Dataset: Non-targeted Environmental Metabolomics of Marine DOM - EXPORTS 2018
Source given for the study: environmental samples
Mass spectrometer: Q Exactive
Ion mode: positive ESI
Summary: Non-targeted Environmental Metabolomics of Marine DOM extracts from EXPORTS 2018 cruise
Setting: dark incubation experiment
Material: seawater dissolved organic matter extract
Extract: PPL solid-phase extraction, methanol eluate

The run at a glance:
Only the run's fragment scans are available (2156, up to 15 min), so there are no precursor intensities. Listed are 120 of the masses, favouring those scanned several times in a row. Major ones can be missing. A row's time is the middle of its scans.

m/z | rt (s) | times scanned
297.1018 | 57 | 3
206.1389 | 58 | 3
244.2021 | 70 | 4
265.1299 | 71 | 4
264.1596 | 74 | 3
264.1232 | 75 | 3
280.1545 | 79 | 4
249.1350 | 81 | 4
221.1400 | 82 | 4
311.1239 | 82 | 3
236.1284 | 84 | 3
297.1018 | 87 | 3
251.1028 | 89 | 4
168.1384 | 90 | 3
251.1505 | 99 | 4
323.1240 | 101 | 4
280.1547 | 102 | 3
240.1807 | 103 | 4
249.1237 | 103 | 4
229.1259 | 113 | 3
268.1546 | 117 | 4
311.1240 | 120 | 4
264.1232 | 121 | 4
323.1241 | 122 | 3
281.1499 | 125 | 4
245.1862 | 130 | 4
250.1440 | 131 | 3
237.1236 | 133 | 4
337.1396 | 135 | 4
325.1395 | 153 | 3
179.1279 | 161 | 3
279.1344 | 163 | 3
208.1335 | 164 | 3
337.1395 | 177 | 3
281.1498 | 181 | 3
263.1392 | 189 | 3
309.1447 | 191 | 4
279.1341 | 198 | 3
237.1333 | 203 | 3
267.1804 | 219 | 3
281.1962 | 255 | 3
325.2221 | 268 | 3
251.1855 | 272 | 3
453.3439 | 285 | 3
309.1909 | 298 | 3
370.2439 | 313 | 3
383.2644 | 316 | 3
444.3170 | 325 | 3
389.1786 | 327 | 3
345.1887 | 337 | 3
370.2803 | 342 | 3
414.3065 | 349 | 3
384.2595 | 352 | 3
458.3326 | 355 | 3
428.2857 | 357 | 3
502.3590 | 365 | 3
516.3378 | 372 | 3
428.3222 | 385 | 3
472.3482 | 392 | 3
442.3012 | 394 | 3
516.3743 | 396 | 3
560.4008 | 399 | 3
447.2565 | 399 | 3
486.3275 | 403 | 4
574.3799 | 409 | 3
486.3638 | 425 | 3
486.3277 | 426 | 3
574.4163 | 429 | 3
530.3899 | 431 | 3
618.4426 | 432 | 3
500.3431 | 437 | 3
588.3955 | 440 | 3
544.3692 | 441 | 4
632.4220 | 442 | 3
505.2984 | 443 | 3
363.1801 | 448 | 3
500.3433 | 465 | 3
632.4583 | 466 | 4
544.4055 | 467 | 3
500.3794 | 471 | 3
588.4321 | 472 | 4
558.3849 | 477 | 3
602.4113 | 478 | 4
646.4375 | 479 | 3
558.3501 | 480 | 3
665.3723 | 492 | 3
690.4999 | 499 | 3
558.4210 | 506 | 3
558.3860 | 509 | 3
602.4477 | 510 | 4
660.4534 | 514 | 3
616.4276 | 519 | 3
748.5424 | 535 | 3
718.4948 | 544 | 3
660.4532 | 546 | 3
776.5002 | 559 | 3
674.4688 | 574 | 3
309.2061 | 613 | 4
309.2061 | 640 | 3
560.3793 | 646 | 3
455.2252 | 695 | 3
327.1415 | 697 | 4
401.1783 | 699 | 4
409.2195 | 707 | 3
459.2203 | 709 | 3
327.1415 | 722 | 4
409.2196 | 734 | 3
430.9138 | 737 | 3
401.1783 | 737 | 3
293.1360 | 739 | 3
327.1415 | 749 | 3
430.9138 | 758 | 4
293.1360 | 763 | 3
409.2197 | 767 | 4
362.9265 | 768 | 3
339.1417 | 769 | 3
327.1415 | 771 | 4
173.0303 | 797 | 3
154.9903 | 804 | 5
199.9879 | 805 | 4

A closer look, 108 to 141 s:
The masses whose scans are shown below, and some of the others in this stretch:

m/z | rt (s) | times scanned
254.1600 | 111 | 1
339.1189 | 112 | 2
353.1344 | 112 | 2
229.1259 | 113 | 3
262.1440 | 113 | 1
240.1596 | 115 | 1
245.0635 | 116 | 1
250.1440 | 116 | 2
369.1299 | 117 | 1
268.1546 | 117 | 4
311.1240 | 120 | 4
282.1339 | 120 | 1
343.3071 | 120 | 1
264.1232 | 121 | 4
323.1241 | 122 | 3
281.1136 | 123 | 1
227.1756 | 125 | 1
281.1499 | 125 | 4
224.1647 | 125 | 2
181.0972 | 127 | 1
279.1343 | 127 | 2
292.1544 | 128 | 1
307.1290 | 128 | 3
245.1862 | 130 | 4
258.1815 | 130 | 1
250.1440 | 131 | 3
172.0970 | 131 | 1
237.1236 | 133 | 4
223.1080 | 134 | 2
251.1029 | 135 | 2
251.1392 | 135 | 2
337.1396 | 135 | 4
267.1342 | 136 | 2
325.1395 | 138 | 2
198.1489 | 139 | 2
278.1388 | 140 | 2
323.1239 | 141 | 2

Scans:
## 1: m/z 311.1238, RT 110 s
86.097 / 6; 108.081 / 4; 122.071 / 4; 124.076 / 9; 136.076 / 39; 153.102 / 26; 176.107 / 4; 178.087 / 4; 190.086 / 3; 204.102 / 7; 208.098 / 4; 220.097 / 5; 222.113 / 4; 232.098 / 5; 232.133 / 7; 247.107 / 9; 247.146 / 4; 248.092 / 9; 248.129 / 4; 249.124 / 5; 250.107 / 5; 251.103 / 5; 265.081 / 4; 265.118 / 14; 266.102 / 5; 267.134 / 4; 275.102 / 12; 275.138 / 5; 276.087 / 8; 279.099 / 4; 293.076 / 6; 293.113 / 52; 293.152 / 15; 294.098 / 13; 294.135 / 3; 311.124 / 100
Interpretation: Likely formula C14H18N2O6 ([M+H]+, ion C14H19N2O6+).
Fragment ions: 311.124: C14H19N2O6+ precursor | 294.098: C14H16NO6+ (NH3 lost) | 293.113: C14H17N2O5+ (H2O lost) | 279.099: C13H15N2O5+ (CH4O lost) | 276.087: C14H14NO5+ (H2O + NH3 lost) | 275.102: C14H15N2O4+ (2 H2O lost) | 267.134: C13H19N2O4+ (CO2 lost) | 266.102: C13H16NO5+ (CH3NO lost) | 265.118: C13H17N2O4+ (CH2O2 lost) | 265.081: C12H13N2O5+ (C2H6O lost) | 251.103: C12H15N2O4+ (C2H4O2 lost) | 250.107: C13H16NO4+ (CH3NO2 lost) | 249.124: C13H17N2O3+ (CH2O3 lost) | 248.092: C13H14NO4+ (CH5NO2 lost) | 247.107: C13H15N2O3+ (CH2O2 + H2O lost) | 222.113: C12H16NO3+ (C2H3NO3 lost) | 220.097: C12H14NO3+ (C2H5NO3 lost) | 208.098: C11H14NO3+ | 204.102: C12H14NO2+ | 190.086: C11H12NO2+ | 178.087: C10H12NO2+ | 176.107: C11H14NO+ | 153.102: C8H13N2O+ | 136.076: C8H10NO+ | 124.076: C7H10NO+ | 108.081: C7H10N+ | 86.097: C5H12N+

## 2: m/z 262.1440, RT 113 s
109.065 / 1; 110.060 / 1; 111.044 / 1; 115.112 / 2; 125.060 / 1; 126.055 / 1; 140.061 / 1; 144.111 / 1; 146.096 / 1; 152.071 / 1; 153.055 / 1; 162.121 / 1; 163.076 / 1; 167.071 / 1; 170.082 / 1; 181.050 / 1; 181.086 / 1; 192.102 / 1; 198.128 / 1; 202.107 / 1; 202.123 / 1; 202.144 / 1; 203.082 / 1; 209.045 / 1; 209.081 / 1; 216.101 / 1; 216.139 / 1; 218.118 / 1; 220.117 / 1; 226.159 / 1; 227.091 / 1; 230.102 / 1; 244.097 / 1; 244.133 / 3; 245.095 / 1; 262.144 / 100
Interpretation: Composition C15H20NO3+; not identified further.
Fragment ions: 262.144: C15H20NO3+ precursor | 244.133: C15H18NO2+ (H2O lost) | 218.118: C13H16NO2+ (C2H4O lost) | 216.139: C14H18NO+ (CH2O2 lost) | 216.101: C13H14NO2+ (C2H6O lost) | 202.123: C13H16NO+ (C2H4O2 lost) | 198.128: C14H16N+ (CH2O2 + H2O lost) | 192.102: C11H14NO2+ (C4H6O lost) | 181.086: C10H13O3+ (C5H7N lost) | 170.082: C8H12NO3+ (C7H8 lost) | 167.071: C9H11O3+ (C6H9N lost) | 163.076: C10H11O2+ (C5H9NO lost) | 153.055: C8H9O3+ | 152.071: C8H10NO2+ | 146.096: C10H12N+ | 140.061: C11H8+• | 126.055: C6H8NO2+ | 125.060: C7H9O2+ | 115.112: C7H15O+ | 111.044: C6H7O2+ | 110.060: C6H8NO+ | 109.065: C7H9O+

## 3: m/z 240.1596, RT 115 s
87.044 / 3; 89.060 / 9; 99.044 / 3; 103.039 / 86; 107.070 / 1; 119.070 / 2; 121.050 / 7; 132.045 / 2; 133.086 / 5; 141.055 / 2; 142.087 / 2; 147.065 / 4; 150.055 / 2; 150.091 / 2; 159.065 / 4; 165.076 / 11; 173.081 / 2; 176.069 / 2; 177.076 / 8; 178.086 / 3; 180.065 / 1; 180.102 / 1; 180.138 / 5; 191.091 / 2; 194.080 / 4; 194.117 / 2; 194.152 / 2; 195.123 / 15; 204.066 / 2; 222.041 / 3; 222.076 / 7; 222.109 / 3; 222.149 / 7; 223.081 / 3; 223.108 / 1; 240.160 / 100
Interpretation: Composition C13H22NO3+; not identified further.
Fragment ions: 240.160: C13H22NO3+ precursor | 222.149: C13H20NO2+ (H2O lost) | 180.138: C11H18NO+ (C2H4O2 lost) | 103.039: C4H7O3+

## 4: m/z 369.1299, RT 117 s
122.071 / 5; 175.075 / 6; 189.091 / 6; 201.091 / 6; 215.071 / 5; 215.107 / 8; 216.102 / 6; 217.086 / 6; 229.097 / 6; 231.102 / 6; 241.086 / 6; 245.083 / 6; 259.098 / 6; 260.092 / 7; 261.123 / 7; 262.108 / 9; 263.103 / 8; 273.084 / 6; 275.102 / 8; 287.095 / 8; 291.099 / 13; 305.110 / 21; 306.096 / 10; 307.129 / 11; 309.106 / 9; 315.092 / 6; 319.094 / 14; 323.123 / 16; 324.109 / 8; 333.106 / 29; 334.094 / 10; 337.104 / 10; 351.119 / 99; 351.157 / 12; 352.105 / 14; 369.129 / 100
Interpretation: Composition C16H21N2O8+; not identified further.
Fragment ions: 369.129: C16H21N2O8+ precursor | 351.119: C16H19N2O7+ (H2O lost) | 337.104: C15H17N2O7+ (CH4O lost) | 334.094: C16H16NO7+ (H2O + NH3 lost) | 323.123: C15H19N2O6+ (CH2O2 lost) | 307.129: C15H19N2O5+ (CH2O3 lost) | 305.110: C12H19NO8+• | 291.099: C14H15N2O5+ (C2H6O3 lost) | 275.102: C14H15N2O4+ (C2H6O4 lost) | 263.103: C13H15N2O4+ | 262.108: C14H16NO4+ | 261.123: C14H17N2O3+ | 260.092: C14H14NO4+ | 241.086: C15H13O3+ | 231.102: C14H15O3+ | 229.097: C13H13N2O2+ | 217.086: C13H13O3+ | 216.102: C13H14NO2+ | 215.107: C14H15O2+ | 215.071: C13H11O3+ | 201.091: C13H13O2+ | 189.091: C12H13O2+ | 175.075: C11H11O2+

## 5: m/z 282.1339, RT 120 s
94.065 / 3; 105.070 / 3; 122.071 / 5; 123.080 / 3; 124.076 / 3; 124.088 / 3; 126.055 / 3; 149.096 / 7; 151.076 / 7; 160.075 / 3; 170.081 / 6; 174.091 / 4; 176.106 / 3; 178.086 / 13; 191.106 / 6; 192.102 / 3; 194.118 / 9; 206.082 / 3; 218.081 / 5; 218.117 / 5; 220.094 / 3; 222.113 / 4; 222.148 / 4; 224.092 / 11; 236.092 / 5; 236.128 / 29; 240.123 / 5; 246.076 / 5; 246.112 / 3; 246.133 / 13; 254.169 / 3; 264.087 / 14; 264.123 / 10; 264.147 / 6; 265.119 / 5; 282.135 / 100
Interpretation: Likely formula C14H19NO5 ([M+H]+, ion C14H20NO5+).
Fragment ions: 282.135: C14H20NO5+ precursor | 264.123: C14H18NO4+ (H2O lost) | 246.112: C14H16NO3+ (2 H2O lost) | 240.123: C12H18NO4+ (C2H2O lost) | 236.128: C13H18NO3+ (CH2O2 lost) | 236.092: C12H14NO4+ (C2H6O lost) | 224.092: C11H14NO4+ (C3H6O lost) | 222.113: C12H16NO3+ (C2H4O2 lost) | 218.117: C13H16NO2+ (CH2O2 + H2O lost) | 218.081: C12H12NO3+ | 206.082: C11H12NO3+ (C3H8O2 lost) | 194.118: C11H16NO2+ (C3H4O3 lost) | 192.102: C11H14NO2+ (C3H6O3 lost) | 178.086: C10H12NO2+ | 176.106: C11H14NO+ | 174.091: C11H12NO+ | 170.081: C8H12NO3+ | 160.075: C10H10NO+ | 151.076: C9H11O2+ | 149.096: C10H13O+ | 126.055: C6H8NO2+ | 124.076: C7H10NO+ | 123.080: C8H11O+ | 105.070: C8H9+ | 94.065: C6H8N+

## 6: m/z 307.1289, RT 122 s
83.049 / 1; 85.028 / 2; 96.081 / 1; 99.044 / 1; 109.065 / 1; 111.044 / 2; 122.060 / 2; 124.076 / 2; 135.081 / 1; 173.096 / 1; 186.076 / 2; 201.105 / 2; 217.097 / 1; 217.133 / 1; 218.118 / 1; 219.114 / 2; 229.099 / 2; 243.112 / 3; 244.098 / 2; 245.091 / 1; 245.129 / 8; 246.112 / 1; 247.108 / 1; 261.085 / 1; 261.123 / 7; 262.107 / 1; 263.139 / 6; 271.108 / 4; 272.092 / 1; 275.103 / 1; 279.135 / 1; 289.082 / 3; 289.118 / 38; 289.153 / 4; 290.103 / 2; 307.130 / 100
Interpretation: Composition C15H19N2O5+; not identified further.
Fragment ions: 307.130: C15H19N2O5+ precursor | 290.103: C15H16NO5+ (NH3 lost) | 289.118: C15H17N2O4+ (H2O lost) | 271.108: C15H15N2O3+ (2 H2O lost) | 263.139: C14H19N2O3+ (CO2 lost) | 261.123: C14H17N2O3+ (CH2O2 lost) | 245.129: C14H17N2O2+ (CH2O3 lost) | 244.098: C14H14NO3+ (CH5NO2 lost) | 243.112: C14H15N2O2+ (CH2O2 + H2O lost) | 186.076: C8H12NO4+ | 124.076: C7H10NO+ | 122.060: C7H8NO+ | 111.044: C6H7O2+ | 85.028: C4H5O2+

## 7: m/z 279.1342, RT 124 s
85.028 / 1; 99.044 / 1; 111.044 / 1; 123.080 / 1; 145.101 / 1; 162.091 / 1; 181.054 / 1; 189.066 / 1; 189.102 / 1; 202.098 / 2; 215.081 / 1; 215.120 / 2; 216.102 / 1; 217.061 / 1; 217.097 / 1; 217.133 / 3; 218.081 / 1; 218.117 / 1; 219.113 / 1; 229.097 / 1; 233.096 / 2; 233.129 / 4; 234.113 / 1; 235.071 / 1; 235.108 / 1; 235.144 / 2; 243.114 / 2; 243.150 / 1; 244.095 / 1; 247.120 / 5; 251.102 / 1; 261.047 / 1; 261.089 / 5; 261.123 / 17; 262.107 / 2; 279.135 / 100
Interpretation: Composition C14H19N2O4+; not identified further.
Fragment ions: 279.135: C14H19N2O4+ precursor | 262.107: C14H16NO4+ (NH3 lost) | 261.123: C14H17N2O3+ (H2O lost) | 235.144: C13H19N2O2+ (CO2 lost) | 235.108: C12H15N2O3+ (C2H4O lost) | 235.071: C11H11N2O4+ (C3H8 lost) | 234.113: C13H16NO3+ (CH3NO lost) | 233.129: C13H17N2O2+ (CH2O2 lost) | 229.097: C13H13N2O2+ | 219.113: C12H15N2O2+ (C2H4O2 lost) | 218.117: C13H16NO2+ (CH3NO2 lost) | 218.081: C12H12NO3+ (C2H7NO lost) | 217.133: C13H17N2O+ (CH2O3 lost) | 217.097: C12H13N2O2+ (C2H6O2 lost) | 217.061: C11H9N2O3+ | 216.102: C13H14NO2+ (CH5NO2 lost) | 215.081: C12H11N2O2+ | 189.102: C11H13N2O+ (C3H6O3 lost) | 189.066: C10H9N2O2+ (C4H10O2 lost) | 162.091: C10H12NO+ | 145.101: C11H13+ | 123.080: C8H11O+ | 111.044: C6H7O2+ | 99.044: C5H7O2+ | 85.028: C4H5O2+

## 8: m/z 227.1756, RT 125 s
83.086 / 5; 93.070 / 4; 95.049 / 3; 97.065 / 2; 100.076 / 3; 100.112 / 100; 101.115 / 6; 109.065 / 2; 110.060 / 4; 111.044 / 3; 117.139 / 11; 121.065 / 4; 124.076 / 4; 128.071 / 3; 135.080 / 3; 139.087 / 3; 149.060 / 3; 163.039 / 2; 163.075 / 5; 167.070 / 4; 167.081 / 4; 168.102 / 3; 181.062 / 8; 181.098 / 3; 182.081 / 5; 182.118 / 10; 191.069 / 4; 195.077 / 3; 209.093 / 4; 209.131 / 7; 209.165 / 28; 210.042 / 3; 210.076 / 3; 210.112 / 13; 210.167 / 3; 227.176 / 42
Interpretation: Composition C12H23N2O2+; not identified further.
Fragment ions: 227.176: C12H23N2O2+ precursor | 209.165: C12H21N2O+ (H2O lost) | 182.118: C10H16NO2+ (C2H7N lost) | 124.076: C7H10NO+ | 117.139: C6H17N2+ | 110.060: C6H8NO+ | 100.112: C6H14N+ | 83.086: C6H11+

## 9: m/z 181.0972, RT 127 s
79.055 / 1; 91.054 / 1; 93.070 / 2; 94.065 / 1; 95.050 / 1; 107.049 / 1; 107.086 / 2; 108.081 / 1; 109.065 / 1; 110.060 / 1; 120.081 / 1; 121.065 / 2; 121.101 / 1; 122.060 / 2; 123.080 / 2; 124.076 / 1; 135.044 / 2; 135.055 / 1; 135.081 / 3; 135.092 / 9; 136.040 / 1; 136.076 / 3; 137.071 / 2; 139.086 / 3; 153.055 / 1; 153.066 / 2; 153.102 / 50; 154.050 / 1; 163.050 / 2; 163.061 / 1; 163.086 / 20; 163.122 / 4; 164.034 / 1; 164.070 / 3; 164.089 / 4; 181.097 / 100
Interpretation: Composition C9H13N2O2+; not identified further.
Fragment ions: 181.097: C9H13N2O2+ precursor | 164.070: C9H10NO2+ (NH3 lost) | 163.086: C9H11N2O+ (H2O lost) | 153.102: C8H13N2O+ (CO lost) | 153.066: C7H9N2O2+ (C2H4 lost) | 139.086: C7H11N2O+ (C2H2O lost) | 136.076: C8H10NO+ (CH3NO lost) | 135.092: C8H11N2+ (CH2O2 lost) | 122.060: C7H8NO+ (C2H5NO lost)

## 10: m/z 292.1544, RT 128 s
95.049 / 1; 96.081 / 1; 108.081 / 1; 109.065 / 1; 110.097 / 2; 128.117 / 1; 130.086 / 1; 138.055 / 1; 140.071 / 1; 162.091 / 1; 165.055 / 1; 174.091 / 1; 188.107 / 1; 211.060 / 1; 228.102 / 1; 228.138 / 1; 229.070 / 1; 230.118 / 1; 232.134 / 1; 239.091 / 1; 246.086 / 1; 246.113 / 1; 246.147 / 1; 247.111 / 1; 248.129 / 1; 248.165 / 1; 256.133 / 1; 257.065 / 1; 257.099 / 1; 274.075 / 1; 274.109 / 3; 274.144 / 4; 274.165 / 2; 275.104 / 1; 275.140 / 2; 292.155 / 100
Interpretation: Composition C16H22NO4+; not identified further.
Fragment ions: 292.155: C16H22NO4+ precursor | 274.144: C16H20NO3+ (H2O lost) | 256.133: C16H18NO2+ (2 H2O lost) | 248.165: C15H22NO2+ (CO2 lost) | 248.129: C14H18NO3+ (C2H4O lost) | 246.113: C14H16NO3+ (C2H6O lost) | 232.134: C14H18NO2+ (C2H4O2 lost) | 230.118: C14H16NO2+ (C2H6O2 lost) | 228.138: C15H18NO+ (CH2O2 + H2O lost) | 228.102: C14H14NO2+ | 188.107: C12H14NO+ | 174.091: C11H12NO+ | 165.055: C9H9O3+ | 162.091: C10H12NO+ | 140.071: C7H10NO2+ | 138.055: C7H8NO2+ | 130.086: C6H12NO2+ | 110.097: C7H12N+ | 109.065: C7H9O+ | 108.081: C7H10N+ | 96.081: C6H10N+ | 95.049: C6H7O+

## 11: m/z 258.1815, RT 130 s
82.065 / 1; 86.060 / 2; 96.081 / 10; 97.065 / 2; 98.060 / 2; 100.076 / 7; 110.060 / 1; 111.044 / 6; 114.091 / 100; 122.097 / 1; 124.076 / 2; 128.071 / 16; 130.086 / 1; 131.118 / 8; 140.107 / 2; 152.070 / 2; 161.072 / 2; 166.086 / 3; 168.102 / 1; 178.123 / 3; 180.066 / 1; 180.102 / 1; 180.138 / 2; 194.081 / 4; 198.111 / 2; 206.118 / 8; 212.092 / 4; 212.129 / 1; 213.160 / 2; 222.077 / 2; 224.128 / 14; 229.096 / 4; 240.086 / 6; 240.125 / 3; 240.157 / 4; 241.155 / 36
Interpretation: Likely formula C12H23N3O3 ([M+H]+, ion C12H24N3O3+).
Chance of each structure for C12H23N3O3 [M+H]+: NC(=O)CCCCCNC(=O)CCCCC(N)=O (in silico) 18% | none of these 82%
Fragment ions: 241.155: C12H21N2O3+ (NH3 lost) | 131.118: C6H15N2O+ | 128.071: C6H10NO2+ | 114.091: C6H12NO+ | 111.044: C6H7O2+ | 100.076: C5H10NO+ | 96.081: C6H10N+

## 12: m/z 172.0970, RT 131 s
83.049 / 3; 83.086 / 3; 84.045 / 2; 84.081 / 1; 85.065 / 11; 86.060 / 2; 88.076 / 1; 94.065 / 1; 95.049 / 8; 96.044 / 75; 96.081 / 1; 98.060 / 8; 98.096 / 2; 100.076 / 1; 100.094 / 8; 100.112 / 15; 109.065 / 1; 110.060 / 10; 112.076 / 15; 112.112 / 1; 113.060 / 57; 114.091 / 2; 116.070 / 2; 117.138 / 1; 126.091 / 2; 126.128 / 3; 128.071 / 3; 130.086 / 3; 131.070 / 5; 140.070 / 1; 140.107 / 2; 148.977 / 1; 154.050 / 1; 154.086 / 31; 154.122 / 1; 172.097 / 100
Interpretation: Composition C8H14NO3+; not identified further.
Fragment ions: 172.097: C8H14NO3+ precursor | 154.086: C8H12NO2+ (H2O lost) | 131.070: C6H11O3+ (C2H3N lost) | 130.086: C6H12NO2+ (C2H2O lost) | 128.071: C6H10NO2+ (C2H4O lost) | 113.060: C6H9O2+ (C2H5NO lost) | 112.076: C6H10NO+ (C2H4O2 lost) | 110.060: C6H8NO+ (C2H6O2 lost) | 100.112: C6H14N+ (C2O3 lost) | 98.060: C5H8NO+ (C3H6O2 lost) | 96.044: C5H6NO+ (C3H8O2 lost) | 95.049: C6H7O+ (C2H7NO2 lost) | 85.065: C5H9O+ (C3H5NO2 lost)

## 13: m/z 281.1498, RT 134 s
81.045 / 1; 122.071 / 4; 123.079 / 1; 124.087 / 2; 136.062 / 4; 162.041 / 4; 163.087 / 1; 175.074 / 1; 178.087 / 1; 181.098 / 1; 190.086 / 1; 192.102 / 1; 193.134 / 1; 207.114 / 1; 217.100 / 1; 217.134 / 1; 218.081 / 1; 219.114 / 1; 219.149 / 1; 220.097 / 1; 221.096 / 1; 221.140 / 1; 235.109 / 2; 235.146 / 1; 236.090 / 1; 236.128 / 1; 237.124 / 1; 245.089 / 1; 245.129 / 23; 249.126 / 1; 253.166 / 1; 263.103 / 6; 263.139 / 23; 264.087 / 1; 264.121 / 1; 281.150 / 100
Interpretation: Composition C14H21N2O4+; not identified further.
Chance of each structure for C14H20N2O4 [M+H]+: NCCCC(NC(Cc1ccccc1)C(=O)O)C(=O)O 15% | 2,5-bis(propylamino)terephthalic acid, CCCNc1cc(C(=O)O)c(NCCC)cc1C(=O)O 9% | none of these 76%
Fragment ions: 281.150: C14H21N2O4+ precursor | 263.139: C14H19N2O3+ (H2O lost) | 245.129: C14H17N2O2+ (2 H2O lost) | 237.124: C12H17N2O3+ (C2H4O lost) | 219.149: C13H19N2O+ (CH2O3 lost) | 219.114: C12H15N2O2+ (C2H6O2 lost) | 207.114: C11H15N2O2+ (C3H6O2 lost) | 163.087: C9H11N2O+

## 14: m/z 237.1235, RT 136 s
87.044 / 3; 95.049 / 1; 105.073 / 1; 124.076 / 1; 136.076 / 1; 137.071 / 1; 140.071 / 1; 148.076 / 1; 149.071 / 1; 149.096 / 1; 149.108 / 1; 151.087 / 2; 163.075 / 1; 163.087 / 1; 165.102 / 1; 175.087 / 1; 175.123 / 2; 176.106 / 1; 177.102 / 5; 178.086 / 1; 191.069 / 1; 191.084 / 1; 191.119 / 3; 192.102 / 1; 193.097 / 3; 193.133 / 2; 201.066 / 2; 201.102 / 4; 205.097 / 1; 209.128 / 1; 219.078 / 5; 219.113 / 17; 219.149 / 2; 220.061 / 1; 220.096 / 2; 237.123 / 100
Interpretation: Composition C12H17N2O3+; not identified further.
Fragment ions: 237.123: C12H17N2O3+ precursor | 220.096: C12H14NO3+ (NH3 lost) | 219.113: C12H15N2O2+ (H2O lost) | 209.128: C11H17N2O2+ (CO lost) | 205.097: C11H13N2O2+ (CH4O lost) | 201.102: C12H13N2O+ (2 H2O lost) | 193.133: C11H17N2O+ (CO2 lost) | 193.097: C10H13N2O2+ (C2H4O lost) | 192.102: C11H14NO2+ (CH3NO lost) | 191.119: C11H15N2O+ (CH2O2 lost) | 177.102: C10H13N2O+ (C2H4O2 lost) | 176.106: C11H14NO+ (CH3NO2 lost) | 175.123: C11H15N2+ (CH2O3 lost) | 175.087: C10H11N2O+ (C2H6O2 lost) | 163.087: C9H11N2O+ (C3H6O2 lost) | 163.075: C10H11O2+ (C2H6N2O lost) | 151.087: C8H11N2O+ (C4H6O2 lost) | 149.108: C9H13N2+ (C3H4O3 lost) | 149.071: C8H9N2O+ (C4H8O2 lost) | 148.076: C9H10NO+ (C3H7NO2 lost) | 140.071: C7H10NO2+ (C5H7NO lost) | 137.071: C7H9N2O+ | 136.076: C8H10NO+ | 124.076: C7H10NO+ | 87.044: C4H7O2+

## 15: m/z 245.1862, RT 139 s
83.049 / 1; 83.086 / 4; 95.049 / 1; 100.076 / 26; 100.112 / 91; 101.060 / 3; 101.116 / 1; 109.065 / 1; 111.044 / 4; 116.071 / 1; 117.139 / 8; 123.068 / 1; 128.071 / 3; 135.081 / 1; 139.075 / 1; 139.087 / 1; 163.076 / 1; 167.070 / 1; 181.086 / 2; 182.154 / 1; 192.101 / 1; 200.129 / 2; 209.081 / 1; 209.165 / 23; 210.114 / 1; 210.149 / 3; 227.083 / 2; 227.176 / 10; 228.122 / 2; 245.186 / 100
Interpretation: Likely formula C12H24N2O3 ([M+H]+, ion C12H25N2O3+).
Chance of each structure for C12H24N2O3 [M+H]+: 6-(6-aminohexylamino)-6-oxohexanoic acid, NCCCCCCNC(=O)CCCCC(=O)O (in silico) 22% | none of these 78%
Fragment ions: 245.186: C12H25N2O3+ precursor | 227.176: C12H23N2O2+ (H2O lost) | 209.165: C12H21N2O+ (2 H2O lost) | 117.139: C6H17N2+ | 111.044: C6H7O2+ | 100.112: C6H14N+ | 100.076: C5H10NO+ | 83.086: C6H11+

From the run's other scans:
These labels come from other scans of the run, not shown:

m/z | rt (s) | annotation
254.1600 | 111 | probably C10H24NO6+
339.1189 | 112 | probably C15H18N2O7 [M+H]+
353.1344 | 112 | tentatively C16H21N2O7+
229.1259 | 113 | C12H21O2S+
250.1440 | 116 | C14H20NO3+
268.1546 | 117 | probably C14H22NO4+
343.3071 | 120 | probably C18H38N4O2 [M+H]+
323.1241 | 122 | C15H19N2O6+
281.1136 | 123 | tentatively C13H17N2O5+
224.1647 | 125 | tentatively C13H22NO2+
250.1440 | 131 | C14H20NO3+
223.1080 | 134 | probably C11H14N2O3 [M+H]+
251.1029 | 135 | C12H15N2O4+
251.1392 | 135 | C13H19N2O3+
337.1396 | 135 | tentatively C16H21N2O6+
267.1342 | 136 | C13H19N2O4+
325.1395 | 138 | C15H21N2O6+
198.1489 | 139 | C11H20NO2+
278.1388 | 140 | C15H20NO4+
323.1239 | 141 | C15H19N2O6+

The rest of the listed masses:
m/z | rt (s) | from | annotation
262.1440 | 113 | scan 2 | C15H20NO3+
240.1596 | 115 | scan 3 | C13H22NO3+
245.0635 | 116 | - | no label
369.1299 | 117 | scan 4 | C16H21N2O8+
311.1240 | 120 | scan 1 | probably C14H18N2O6 [M+H]+
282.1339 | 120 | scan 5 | probably C14H19NO5 [M+H]+
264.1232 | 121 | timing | probably [M+H-H2O]+ of the molecule that gives 282.1339 (C14H19NO5)
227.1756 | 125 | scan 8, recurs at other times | C12H23N2O2+ (perhaps background, or a peak's tail)
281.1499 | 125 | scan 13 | C14H21N2O4+
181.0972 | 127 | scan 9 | C9H13N2O2+
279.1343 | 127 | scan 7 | C14H19N2O4+
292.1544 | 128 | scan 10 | C16H22NO4+
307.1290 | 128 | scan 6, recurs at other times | C15H19N2O5+ (perhaps background, or a peak's tail)
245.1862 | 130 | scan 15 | probably C12H24N2O3 [M+H]+
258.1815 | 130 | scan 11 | probably C12H23N3O3 [M+H]+
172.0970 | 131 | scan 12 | C8H14NO3+
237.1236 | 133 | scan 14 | C12H17N2O3+

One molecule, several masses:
- At 120 s, 2 masses probably come from one molecule, C14H19NO5: 282.1339 [M+H]+ and 264.1232 [M+H-H2O]+.